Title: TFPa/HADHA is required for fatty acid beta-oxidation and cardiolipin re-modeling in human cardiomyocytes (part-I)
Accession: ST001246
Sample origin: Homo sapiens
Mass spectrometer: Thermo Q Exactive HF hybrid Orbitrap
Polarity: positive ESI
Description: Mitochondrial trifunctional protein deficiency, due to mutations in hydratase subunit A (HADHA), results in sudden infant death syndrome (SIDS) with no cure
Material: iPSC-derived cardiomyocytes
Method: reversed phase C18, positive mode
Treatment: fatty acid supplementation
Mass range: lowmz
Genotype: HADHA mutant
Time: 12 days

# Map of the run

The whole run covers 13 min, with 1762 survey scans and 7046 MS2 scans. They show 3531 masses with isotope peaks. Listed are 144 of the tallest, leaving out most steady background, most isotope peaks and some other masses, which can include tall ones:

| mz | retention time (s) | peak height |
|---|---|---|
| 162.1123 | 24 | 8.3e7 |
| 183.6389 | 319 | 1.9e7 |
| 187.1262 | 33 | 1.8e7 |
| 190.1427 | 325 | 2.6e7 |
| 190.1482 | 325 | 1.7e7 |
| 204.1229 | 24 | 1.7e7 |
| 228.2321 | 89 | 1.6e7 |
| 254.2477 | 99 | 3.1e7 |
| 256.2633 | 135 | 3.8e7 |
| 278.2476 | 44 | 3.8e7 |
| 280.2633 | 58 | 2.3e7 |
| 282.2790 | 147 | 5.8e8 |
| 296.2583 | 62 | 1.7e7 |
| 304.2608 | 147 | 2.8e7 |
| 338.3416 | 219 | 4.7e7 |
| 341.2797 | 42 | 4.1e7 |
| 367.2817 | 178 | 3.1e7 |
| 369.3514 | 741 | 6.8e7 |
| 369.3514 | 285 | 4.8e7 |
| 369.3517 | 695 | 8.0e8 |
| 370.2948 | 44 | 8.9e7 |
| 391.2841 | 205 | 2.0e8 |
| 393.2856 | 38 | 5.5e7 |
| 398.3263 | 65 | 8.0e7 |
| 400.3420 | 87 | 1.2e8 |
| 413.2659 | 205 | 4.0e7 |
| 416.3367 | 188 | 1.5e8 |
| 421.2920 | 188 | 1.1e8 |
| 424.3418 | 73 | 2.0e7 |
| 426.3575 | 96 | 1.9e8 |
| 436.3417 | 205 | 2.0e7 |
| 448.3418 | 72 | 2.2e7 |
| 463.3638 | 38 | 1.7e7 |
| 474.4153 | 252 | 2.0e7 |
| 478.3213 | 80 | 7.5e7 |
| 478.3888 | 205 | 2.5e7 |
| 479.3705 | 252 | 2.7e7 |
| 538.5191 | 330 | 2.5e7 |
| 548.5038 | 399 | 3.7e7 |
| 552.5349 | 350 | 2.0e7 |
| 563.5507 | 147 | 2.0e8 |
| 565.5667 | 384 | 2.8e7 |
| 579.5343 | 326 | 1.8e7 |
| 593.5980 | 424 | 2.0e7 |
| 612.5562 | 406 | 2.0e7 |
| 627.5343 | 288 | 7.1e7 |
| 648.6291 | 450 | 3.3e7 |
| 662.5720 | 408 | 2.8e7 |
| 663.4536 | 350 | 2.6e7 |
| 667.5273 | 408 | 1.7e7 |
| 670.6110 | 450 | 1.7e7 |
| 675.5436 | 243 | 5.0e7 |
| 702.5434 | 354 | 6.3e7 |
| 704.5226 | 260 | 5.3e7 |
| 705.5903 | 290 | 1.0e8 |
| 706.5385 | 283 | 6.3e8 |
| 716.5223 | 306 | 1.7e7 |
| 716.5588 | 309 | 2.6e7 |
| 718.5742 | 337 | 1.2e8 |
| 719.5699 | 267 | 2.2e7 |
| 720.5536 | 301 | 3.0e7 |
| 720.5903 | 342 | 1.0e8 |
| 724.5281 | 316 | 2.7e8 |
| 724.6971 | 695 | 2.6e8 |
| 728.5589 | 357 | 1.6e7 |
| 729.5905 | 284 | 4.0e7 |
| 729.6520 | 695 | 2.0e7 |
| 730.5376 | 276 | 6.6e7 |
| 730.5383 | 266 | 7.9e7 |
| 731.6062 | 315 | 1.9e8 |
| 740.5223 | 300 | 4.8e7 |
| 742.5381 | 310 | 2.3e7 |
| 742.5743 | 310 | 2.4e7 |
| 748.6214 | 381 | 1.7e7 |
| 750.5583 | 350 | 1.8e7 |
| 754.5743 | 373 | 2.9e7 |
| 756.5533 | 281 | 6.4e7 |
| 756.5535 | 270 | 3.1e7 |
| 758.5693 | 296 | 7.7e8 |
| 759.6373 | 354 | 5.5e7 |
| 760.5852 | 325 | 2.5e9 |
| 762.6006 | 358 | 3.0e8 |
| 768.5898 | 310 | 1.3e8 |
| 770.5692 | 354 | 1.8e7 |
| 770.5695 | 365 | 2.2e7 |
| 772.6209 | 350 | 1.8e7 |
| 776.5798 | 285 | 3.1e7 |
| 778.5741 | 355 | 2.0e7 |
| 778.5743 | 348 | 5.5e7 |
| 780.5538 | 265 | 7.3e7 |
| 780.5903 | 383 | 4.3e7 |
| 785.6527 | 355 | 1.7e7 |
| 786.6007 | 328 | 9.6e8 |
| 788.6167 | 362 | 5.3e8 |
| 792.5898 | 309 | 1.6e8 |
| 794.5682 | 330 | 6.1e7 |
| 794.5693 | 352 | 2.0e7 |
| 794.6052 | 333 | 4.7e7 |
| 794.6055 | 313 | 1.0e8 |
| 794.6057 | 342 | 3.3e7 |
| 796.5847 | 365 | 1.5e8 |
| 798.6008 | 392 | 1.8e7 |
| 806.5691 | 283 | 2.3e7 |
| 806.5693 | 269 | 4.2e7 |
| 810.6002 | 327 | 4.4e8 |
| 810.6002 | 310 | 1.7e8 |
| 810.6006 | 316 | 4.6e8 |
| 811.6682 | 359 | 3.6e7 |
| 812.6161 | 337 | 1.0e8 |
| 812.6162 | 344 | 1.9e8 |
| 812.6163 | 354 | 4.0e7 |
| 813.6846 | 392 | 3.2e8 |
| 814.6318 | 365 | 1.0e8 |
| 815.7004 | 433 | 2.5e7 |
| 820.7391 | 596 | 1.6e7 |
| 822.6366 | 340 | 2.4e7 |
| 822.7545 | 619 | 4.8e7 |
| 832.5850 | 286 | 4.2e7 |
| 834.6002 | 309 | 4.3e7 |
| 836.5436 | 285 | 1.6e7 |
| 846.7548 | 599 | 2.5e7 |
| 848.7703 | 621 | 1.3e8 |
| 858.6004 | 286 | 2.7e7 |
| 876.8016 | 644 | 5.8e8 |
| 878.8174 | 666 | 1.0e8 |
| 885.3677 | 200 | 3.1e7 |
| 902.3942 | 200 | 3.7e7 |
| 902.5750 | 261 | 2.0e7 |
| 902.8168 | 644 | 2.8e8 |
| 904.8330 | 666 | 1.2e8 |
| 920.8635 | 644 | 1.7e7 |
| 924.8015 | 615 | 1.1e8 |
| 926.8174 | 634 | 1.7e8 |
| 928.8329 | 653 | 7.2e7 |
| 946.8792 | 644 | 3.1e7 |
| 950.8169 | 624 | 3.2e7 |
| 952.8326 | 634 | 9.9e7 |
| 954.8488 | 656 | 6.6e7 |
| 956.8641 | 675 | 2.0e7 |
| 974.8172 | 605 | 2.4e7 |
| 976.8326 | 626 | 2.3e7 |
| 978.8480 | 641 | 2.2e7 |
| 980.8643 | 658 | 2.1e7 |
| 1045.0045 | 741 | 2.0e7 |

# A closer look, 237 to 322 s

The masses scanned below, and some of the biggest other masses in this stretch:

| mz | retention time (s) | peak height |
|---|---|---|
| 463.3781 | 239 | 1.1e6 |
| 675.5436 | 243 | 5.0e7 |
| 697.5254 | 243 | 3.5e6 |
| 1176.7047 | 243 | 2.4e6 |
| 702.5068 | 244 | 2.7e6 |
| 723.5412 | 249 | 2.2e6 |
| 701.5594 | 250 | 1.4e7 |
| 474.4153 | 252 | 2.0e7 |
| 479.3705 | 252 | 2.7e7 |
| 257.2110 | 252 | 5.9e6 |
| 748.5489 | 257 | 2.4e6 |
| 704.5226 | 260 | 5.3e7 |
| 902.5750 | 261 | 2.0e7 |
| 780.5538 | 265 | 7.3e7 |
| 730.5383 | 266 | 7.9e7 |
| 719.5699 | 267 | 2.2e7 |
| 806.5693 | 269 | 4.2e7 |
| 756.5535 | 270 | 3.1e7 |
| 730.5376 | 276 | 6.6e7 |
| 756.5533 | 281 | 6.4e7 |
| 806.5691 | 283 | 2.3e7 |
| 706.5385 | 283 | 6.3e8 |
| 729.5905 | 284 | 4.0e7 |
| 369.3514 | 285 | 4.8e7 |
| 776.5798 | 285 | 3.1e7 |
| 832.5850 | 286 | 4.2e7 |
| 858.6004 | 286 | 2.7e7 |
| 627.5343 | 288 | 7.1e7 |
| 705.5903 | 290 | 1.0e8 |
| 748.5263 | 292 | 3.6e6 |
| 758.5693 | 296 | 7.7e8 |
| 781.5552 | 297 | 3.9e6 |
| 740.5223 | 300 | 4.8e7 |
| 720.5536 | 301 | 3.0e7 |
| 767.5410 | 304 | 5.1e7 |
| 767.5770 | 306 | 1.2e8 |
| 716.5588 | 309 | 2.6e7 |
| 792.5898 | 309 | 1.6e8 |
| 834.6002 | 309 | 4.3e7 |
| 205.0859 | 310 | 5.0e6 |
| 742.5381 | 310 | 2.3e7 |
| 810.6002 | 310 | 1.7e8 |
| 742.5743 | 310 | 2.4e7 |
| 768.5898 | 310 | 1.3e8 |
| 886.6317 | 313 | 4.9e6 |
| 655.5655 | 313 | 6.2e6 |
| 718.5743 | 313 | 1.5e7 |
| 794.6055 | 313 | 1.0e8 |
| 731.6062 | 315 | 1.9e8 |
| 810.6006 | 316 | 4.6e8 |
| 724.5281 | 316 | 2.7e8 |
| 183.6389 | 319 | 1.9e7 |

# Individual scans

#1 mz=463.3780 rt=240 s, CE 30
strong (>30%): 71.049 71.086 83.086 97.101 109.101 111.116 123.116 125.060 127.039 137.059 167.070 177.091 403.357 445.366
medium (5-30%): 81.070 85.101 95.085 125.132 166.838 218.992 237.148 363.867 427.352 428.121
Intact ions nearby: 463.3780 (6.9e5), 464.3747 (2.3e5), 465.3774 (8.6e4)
Ion C29H51O4+, likely [M+H]+ of C29H50O4; structure open.
Possible structures for C29H50O4 [M+H]+ (probability):
0.13 Alpha-Tocospiro A, CC(=O)C1(O)C(C)=C(C)C(=O)C12CCC(C)(CCCC(C)CCCC(C)CCCC(C)C)O2
0.05 CC(=O)C12OC(C)(CCCC(C)CCCC(C)CCCC(C)C)CCC1(O)C(=O)C(C)=C2C
0.05 CC1=C(C)C(=O)C2(CCC(C)(O)CCCC(C)CCCC(C)CCCC(C)C)OC2(C)C1=O
0.77 not listed
Peak formulas, by exact mass:
403.357 = C27H47O2+ (C2H4O2 lost)
237.148 = C14H21O3+
177.091 = C11H13O2+
167.070 = C9H11O3+
137.059 = C8H9O2+
127.039 = C6H7O3+
125.132 = C9H17+
125.060 = C7H9O2+
123.116 = C9H15+
111.116 = C8H15+
109.101 = C8H13+
97.101 = C7H13+
95.085 = C7H11+
85.101 = C6H13+
83.086 = C6H11+
81.070 = C6H9+
71.086 = C5H11+
71.049 = C4H7O+

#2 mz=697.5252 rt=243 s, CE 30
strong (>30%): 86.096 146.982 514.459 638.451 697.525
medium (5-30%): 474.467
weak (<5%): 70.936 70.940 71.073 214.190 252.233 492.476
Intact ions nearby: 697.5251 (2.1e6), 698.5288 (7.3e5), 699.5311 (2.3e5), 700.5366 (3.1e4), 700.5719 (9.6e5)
Lipid SM 32:1;O2 (C37H75N2O6P, [M+Na]+); chains and positions are not fixed.
Peak formulas, by exact mass:
697.525 = C37H75N2NaO6P+ precursor
638.451 = C34H66NNaO6P+ (C3H9N lost)
514.459 = C32H61NNaO2+ (C5H14NO4P lost)
474.467 = C32H60NO+
146.982 = C2H5NaO4P+
86.096 = C5H12N+

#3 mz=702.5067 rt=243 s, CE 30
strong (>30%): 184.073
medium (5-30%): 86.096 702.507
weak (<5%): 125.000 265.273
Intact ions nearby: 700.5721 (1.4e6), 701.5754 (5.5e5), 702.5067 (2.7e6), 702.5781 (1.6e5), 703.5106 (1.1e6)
Ion C38H73NO8P+, likely [M+H]+ of C38H72NO8P; structure open.
Peak formulas, by exact mass:
702.507 = C38H73NO8P+ precursor
184.073 = C5H15NO4P+
125.000 = C2H6O4P+
86.096 = C5H12N+

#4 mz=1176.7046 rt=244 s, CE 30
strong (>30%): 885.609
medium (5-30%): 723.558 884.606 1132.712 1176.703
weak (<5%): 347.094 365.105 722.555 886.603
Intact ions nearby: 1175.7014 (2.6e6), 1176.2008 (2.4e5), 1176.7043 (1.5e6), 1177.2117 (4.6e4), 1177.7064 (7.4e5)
Best ion formula, uncertain: C57H104N2NaO21+. What was isolated is the M+1 isotope of that ion.

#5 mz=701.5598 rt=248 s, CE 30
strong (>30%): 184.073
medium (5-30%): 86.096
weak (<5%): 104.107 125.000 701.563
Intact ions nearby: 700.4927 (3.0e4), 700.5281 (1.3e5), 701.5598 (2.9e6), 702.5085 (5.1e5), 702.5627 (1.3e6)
Lipid SM 34:2;O2 (C39H77N2O6P, [M+H]+); chains and positions are not fixed.
Peak formulas, by exact mass:
701.563 = C39H78N2O6P+ precursor
184.073 = C5H15NO4P+
86.096 = C5H12N+

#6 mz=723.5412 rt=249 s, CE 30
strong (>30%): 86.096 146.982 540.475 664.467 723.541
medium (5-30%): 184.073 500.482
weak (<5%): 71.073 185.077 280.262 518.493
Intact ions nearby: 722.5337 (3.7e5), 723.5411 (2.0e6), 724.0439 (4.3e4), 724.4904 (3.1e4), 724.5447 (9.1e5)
Elutes with scan 5, and the two masses fit one molecule, C39H77N2O6P, as [M+H]+ there and [M+Na]+ here. Lipid SM 34:2;O2 (C39H77N2O6P, [M+Na]+); chains and positions are not fixed.
Peak formulas, by exact mass:
723.541 = C39H77N2NaO6P+ precursor
664.467 = C36H68NNaO6P+ (C3H9N lost)
540.475 = C34H63NNaO2+ (C5H14NO4P lost)
500.482 = C34H62NO+
146.982 = C2H5NaO4P+
86.096 = C5H12N+

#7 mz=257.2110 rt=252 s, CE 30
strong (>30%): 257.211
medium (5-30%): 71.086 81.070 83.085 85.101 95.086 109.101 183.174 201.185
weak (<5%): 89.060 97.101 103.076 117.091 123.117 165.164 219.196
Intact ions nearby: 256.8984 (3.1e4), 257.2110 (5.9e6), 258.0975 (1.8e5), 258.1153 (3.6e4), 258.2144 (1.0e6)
Ion formula C15H29O3+; adduct and structure open.
Peak formulas, by exact mass:
257.211 = C15H29O3+ precursor
201.185 = C12H25O2+ (C3H4O lost)
183.174 = C12H23O+ (C3H6O2 lost)
165.164 = C12H21+ (C3H8O3 lost)
123.117 = C9H15+ (C6H14O3 lost)
117.091 = C6H13O2+ (C9H16O lost)
109.101 = C8H13+ (C7H16O3 lost)
103.076 = C5H11O2+ (C10H18O lost)
97.101 = C7H13+ (C8H16O3 lost)
95.086 = C7H11+ (C8H18O3 lost)
85.101 = C6H13+ (C9H16O3 lost)
83.085 = C6H11+ (C9H18O3 lost)
81.070 = C6H9+ (C9H20O3 lost)
71.086 = C5H11+ (C10H18O3 lost)

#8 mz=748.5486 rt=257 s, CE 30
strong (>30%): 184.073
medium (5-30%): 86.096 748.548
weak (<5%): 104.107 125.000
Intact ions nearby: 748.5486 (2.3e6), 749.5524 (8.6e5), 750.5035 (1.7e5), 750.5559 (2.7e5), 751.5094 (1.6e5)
Ion C40H79NO9P+, likely [M+H]+ of C40H78NO9P; structure open.
Peak formulas, by exact mass:
748.548 = C40H79NO9P+ precursor
184.073 = C5H15NO4P+
125.000 = C2H6O4P+
86.096 = C5H12N+

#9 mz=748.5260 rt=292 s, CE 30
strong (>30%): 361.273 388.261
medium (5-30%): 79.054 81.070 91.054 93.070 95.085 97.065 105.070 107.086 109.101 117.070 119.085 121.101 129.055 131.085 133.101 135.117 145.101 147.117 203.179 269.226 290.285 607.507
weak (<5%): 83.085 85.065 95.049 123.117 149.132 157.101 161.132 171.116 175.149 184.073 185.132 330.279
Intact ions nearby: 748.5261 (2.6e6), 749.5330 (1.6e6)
Ion C43H75NO7P+, likely [M+H]+ of C43H74NO7P; structure open.
Peak formulas, by exact mass:
607.507 = C41H67O3+ (C2H8NO4P lost)
388.261 = C20H39NO4P+
361.273 = C23H37O3+
290.285 = C20H36N+
269.226 = C20H29+
203.179 = C15H23+
157.101 = C12H13+
147.117 = C11H15+
145.101 = C11H13+
135.117 = C10H15+
133.101 = C10H13+
131.085 = C10H11+
129.055 = C6H9O3+
121.101 = C9H13+
119.085 = C9H11+
117.070 = C9H9+
109.101 = C8H13+
107.086 = C8H11+
105.070 = C8H9+
97.065 = C6H9O+
95.085 = C7H11+
93.070 = C7H9+
91.054 = C7H7+
81.070 = C6H9+
79.054 = C6H7+

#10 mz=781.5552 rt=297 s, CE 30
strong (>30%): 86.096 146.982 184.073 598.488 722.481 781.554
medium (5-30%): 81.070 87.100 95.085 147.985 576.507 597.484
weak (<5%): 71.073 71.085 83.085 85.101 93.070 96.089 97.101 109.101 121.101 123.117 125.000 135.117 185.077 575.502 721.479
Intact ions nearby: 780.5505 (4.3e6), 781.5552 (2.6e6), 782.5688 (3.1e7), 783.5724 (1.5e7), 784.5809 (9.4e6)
Lipid PC 34:2 (C42H80NO8P, [M+Na]+); chains and positions are not fixed. What was isolated is the M+1 isotope of that ion.

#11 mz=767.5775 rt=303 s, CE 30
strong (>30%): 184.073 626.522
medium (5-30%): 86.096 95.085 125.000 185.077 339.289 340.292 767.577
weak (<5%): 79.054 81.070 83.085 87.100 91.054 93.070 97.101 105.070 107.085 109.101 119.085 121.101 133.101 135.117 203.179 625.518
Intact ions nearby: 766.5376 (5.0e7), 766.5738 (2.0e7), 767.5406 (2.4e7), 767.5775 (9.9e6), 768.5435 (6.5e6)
Ion formula C44H81NO7P+; adduct and structure open. What was isolated is the M+1 isotope of that ion. The spectrum may be mixed.

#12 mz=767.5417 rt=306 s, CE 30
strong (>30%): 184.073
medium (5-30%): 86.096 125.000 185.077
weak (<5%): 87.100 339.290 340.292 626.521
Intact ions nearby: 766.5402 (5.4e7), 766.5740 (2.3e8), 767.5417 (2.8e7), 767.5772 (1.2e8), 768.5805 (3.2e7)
Ion formula C43H77NO8P+; adduct and structure open. What was isolated is the M+1 isotope of that ion. The spectrum may be mixed.

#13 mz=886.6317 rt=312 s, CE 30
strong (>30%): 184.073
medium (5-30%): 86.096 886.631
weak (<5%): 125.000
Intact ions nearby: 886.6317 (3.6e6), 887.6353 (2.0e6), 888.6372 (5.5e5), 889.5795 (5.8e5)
Ion C52H89NO8P+, likely [M+H]+ of C52H88NO8P; structure open.
Peak formulas, by exact mass:
886.631 = C52H89NO8P+ precursor
184.073 = C5H15NO4P+
125.000 = C2H6O4P+
86.096 = C5H12N+

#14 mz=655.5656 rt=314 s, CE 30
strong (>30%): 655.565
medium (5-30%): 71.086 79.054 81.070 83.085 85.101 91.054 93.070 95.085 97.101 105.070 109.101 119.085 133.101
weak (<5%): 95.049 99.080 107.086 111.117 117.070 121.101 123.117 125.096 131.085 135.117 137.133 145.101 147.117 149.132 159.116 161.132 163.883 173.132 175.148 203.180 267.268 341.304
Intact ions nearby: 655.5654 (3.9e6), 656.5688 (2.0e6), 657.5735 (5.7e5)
Ion formula C43H75O4+; adduct and structure open. Class: Glycerolipids.
Peak formulas, by exact mass:
655.565 = C43H75O4+ precursor
267.268 = C18H35O+
203.180 = C15H23+
175.148 = C13H19+
173.132 = C13H17+
161.132 = C12H17+
159.116 = C12H15+
149.132 = C11H17+
147.117 = C11H15+
145.101 = C11H13+
137.133 = C10H17+
135.117 = C10H15+
133.101 = C10H13+
131.085 = C10H11+
125.096 = C8H13O+
123.117 = C9H15+
121.101 = C9H13+
119.085 = C9H11+
117.070 = C9H9+
111.117 = C8H15+
109.101 = C8H13+
107.086 = C8H11+
105.070 = C8H9+
99.080 = C6H11O+
97.101 = C7H13+
95.085 = C7H11+
95.049 = C6H7O+
93.070 = C7H9+
91.054 = C7H7+
85.101 = C6H13+
83.085 = C6H11+
81.070 = C6H9+
79.054 = C6H7+
71.086 = C5H11+

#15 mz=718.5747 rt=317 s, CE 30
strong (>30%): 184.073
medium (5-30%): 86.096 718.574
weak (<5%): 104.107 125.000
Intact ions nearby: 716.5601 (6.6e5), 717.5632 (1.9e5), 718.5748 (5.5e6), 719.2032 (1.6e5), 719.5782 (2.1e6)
Ion C40H81NO7P+, likely [M+H]+ of C40H80NO7P; structure open.
Peak formulas, by exact mass:
718.574 = C40H81NO7P+ precursor
184.073 = C5H15NO4P+
86.096 = C5H12N+

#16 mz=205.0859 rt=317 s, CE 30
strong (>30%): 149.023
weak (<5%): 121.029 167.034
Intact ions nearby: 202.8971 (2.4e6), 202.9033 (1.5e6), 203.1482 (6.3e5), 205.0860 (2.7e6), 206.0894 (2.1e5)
Ion formula C12H13O3+; adduct and structure open.
Peak formulas, by exact mass:
149.023 = C8H5O3+ (C4H8 lost)

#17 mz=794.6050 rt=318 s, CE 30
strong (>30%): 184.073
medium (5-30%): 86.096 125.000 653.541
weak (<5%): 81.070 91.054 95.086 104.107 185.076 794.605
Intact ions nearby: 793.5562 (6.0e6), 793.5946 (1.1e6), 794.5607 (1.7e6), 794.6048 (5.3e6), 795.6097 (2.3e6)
Level 3: PC O-38:5 | C46H84NO7P | [M+H]+. Only the total of carbons and double bonds is known.
Peak formulas, by exact mass:
794.605 = C46H85NO7P+ precursor
184.073 = C5H15NO4P+
125.000 = C2H6O4P+
86.096 = C5H12N+

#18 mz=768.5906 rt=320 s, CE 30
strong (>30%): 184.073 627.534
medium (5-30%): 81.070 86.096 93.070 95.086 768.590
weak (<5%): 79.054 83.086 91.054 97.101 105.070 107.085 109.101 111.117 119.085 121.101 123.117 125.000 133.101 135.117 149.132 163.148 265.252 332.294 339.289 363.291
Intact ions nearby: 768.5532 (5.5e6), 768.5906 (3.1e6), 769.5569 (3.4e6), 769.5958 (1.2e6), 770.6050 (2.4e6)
Ion C44H83NO7P+, likely [M+H]+ of C44H82NO7P; structure open. Class: Glycerophospholipids.
Peak formulas, by exact mass:
768.590 = C44H83NO7P+ precursor
627.534 = C41H71O4+
184.073 = C5H15NO4P+
125.000 = C2H6O4P+
121.101 = C9H13+
107.085 = C8H11+
95.086 = C7H11+
93.070 = C7H9+
86.096 = C5H12N+
81.070 = C6H9+

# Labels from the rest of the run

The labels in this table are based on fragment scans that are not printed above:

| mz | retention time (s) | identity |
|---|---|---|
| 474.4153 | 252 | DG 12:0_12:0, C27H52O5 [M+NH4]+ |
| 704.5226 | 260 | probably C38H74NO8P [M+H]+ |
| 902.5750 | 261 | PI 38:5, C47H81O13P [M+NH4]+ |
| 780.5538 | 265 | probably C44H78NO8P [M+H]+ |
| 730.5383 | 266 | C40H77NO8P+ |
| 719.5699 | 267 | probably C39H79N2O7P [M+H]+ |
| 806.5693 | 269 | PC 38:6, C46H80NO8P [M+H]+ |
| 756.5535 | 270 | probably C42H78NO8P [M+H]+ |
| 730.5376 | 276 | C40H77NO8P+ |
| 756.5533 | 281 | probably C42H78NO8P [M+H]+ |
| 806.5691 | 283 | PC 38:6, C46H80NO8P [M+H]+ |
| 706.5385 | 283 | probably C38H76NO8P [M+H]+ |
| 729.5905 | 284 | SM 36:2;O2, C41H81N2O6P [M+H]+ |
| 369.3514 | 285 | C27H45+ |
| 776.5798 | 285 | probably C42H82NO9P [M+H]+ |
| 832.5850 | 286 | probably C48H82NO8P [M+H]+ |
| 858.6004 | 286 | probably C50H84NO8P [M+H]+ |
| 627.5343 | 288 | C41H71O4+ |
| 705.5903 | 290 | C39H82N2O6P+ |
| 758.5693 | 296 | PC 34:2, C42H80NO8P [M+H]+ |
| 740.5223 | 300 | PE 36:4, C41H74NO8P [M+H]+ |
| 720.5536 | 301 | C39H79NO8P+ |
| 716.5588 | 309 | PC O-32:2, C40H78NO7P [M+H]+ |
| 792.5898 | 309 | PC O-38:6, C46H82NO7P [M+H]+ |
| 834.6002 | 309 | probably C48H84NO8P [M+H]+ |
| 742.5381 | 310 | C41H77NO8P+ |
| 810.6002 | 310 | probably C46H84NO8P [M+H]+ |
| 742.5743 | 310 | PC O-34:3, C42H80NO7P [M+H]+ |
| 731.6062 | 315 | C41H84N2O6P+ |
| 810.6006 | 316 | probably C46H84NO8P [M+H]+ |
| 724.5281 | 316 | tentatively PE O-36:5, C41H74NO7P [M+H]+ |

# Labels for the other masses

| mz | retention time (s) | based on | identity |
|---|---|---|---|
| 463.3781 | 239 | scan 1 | probably C29H50O4 [M+H]+ |
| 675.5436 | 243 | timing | probably [M+H]+ of the molecule that gives 697.5254 (SM 32:1;O2) |
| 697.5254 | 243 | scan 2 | SM 32:1;O2, C37H75N2O6P [M+Na]+ |
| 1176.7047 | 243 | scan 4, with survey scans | probably an isotope peak of 1175.7015 |
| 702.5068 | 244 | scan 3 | probably C38H72NO8P [M+H]+ |
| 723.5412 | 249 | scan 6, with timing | probably [M+Na]+ of the molecule that gives 701.5594 (SM 34:2;O2) |
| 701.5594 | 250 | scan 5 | SM 34:2;O2, C39H77N2O6P [M+H]+ |
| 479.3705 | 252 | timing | probably [M+Na]+ of the molecule that gives 474.4153 (DG 12:0_12:0) |
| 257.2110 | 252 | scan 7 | C15H29O3+ |
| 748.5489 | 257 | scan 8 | probably C40H78NO9P [M+H]+ |
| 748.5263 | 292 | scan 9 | probably C43H74NO7P [M+H]+ |
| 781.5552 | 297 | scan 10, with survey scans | probably an isotope peak of 780.5508 |
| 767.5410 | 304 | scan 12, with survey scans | probably an isotope peak of 766.5388 |
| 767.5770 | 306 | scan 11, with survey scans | probably an isotope peak of 766.5736 |
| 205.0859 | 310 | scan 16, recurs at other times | C12H13O3+ (perhaps background, or a peak's tail) |
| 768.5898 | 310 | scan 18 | probably C44H82NO7P [M+H]+ |
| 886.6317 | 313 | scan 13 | probably C52H88NO8P [M+H]+ |
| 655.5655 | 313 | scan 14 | C43H75O4+ |
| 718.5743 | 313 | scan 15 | probably C40H80NO7P [M+H]+ |
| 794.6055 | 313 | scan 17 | PC O-38:5, C46H84NO7P [M+H]+ |
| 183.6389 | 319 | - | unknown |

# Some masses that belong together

- At 243 s, 2 masses probably come from one molecule, SM 32:1;O2 (C37H75N2O6P): 697.5254 [M+Na]+ and 675.5436 [M+H]+.
- At 250 s, 2 masses probably come from one molecule, SM 34:2;O2 (C39H77N2O6P): 701.5594 [M+H]+ and 723.5412 [M+Na]+.
- At 252 s, 2 masses probably come from one molecule, DG 12:0_12:0 (C27H52O5): 474.4153 [M+NH4]+ and 479.3705 [M+Na]+.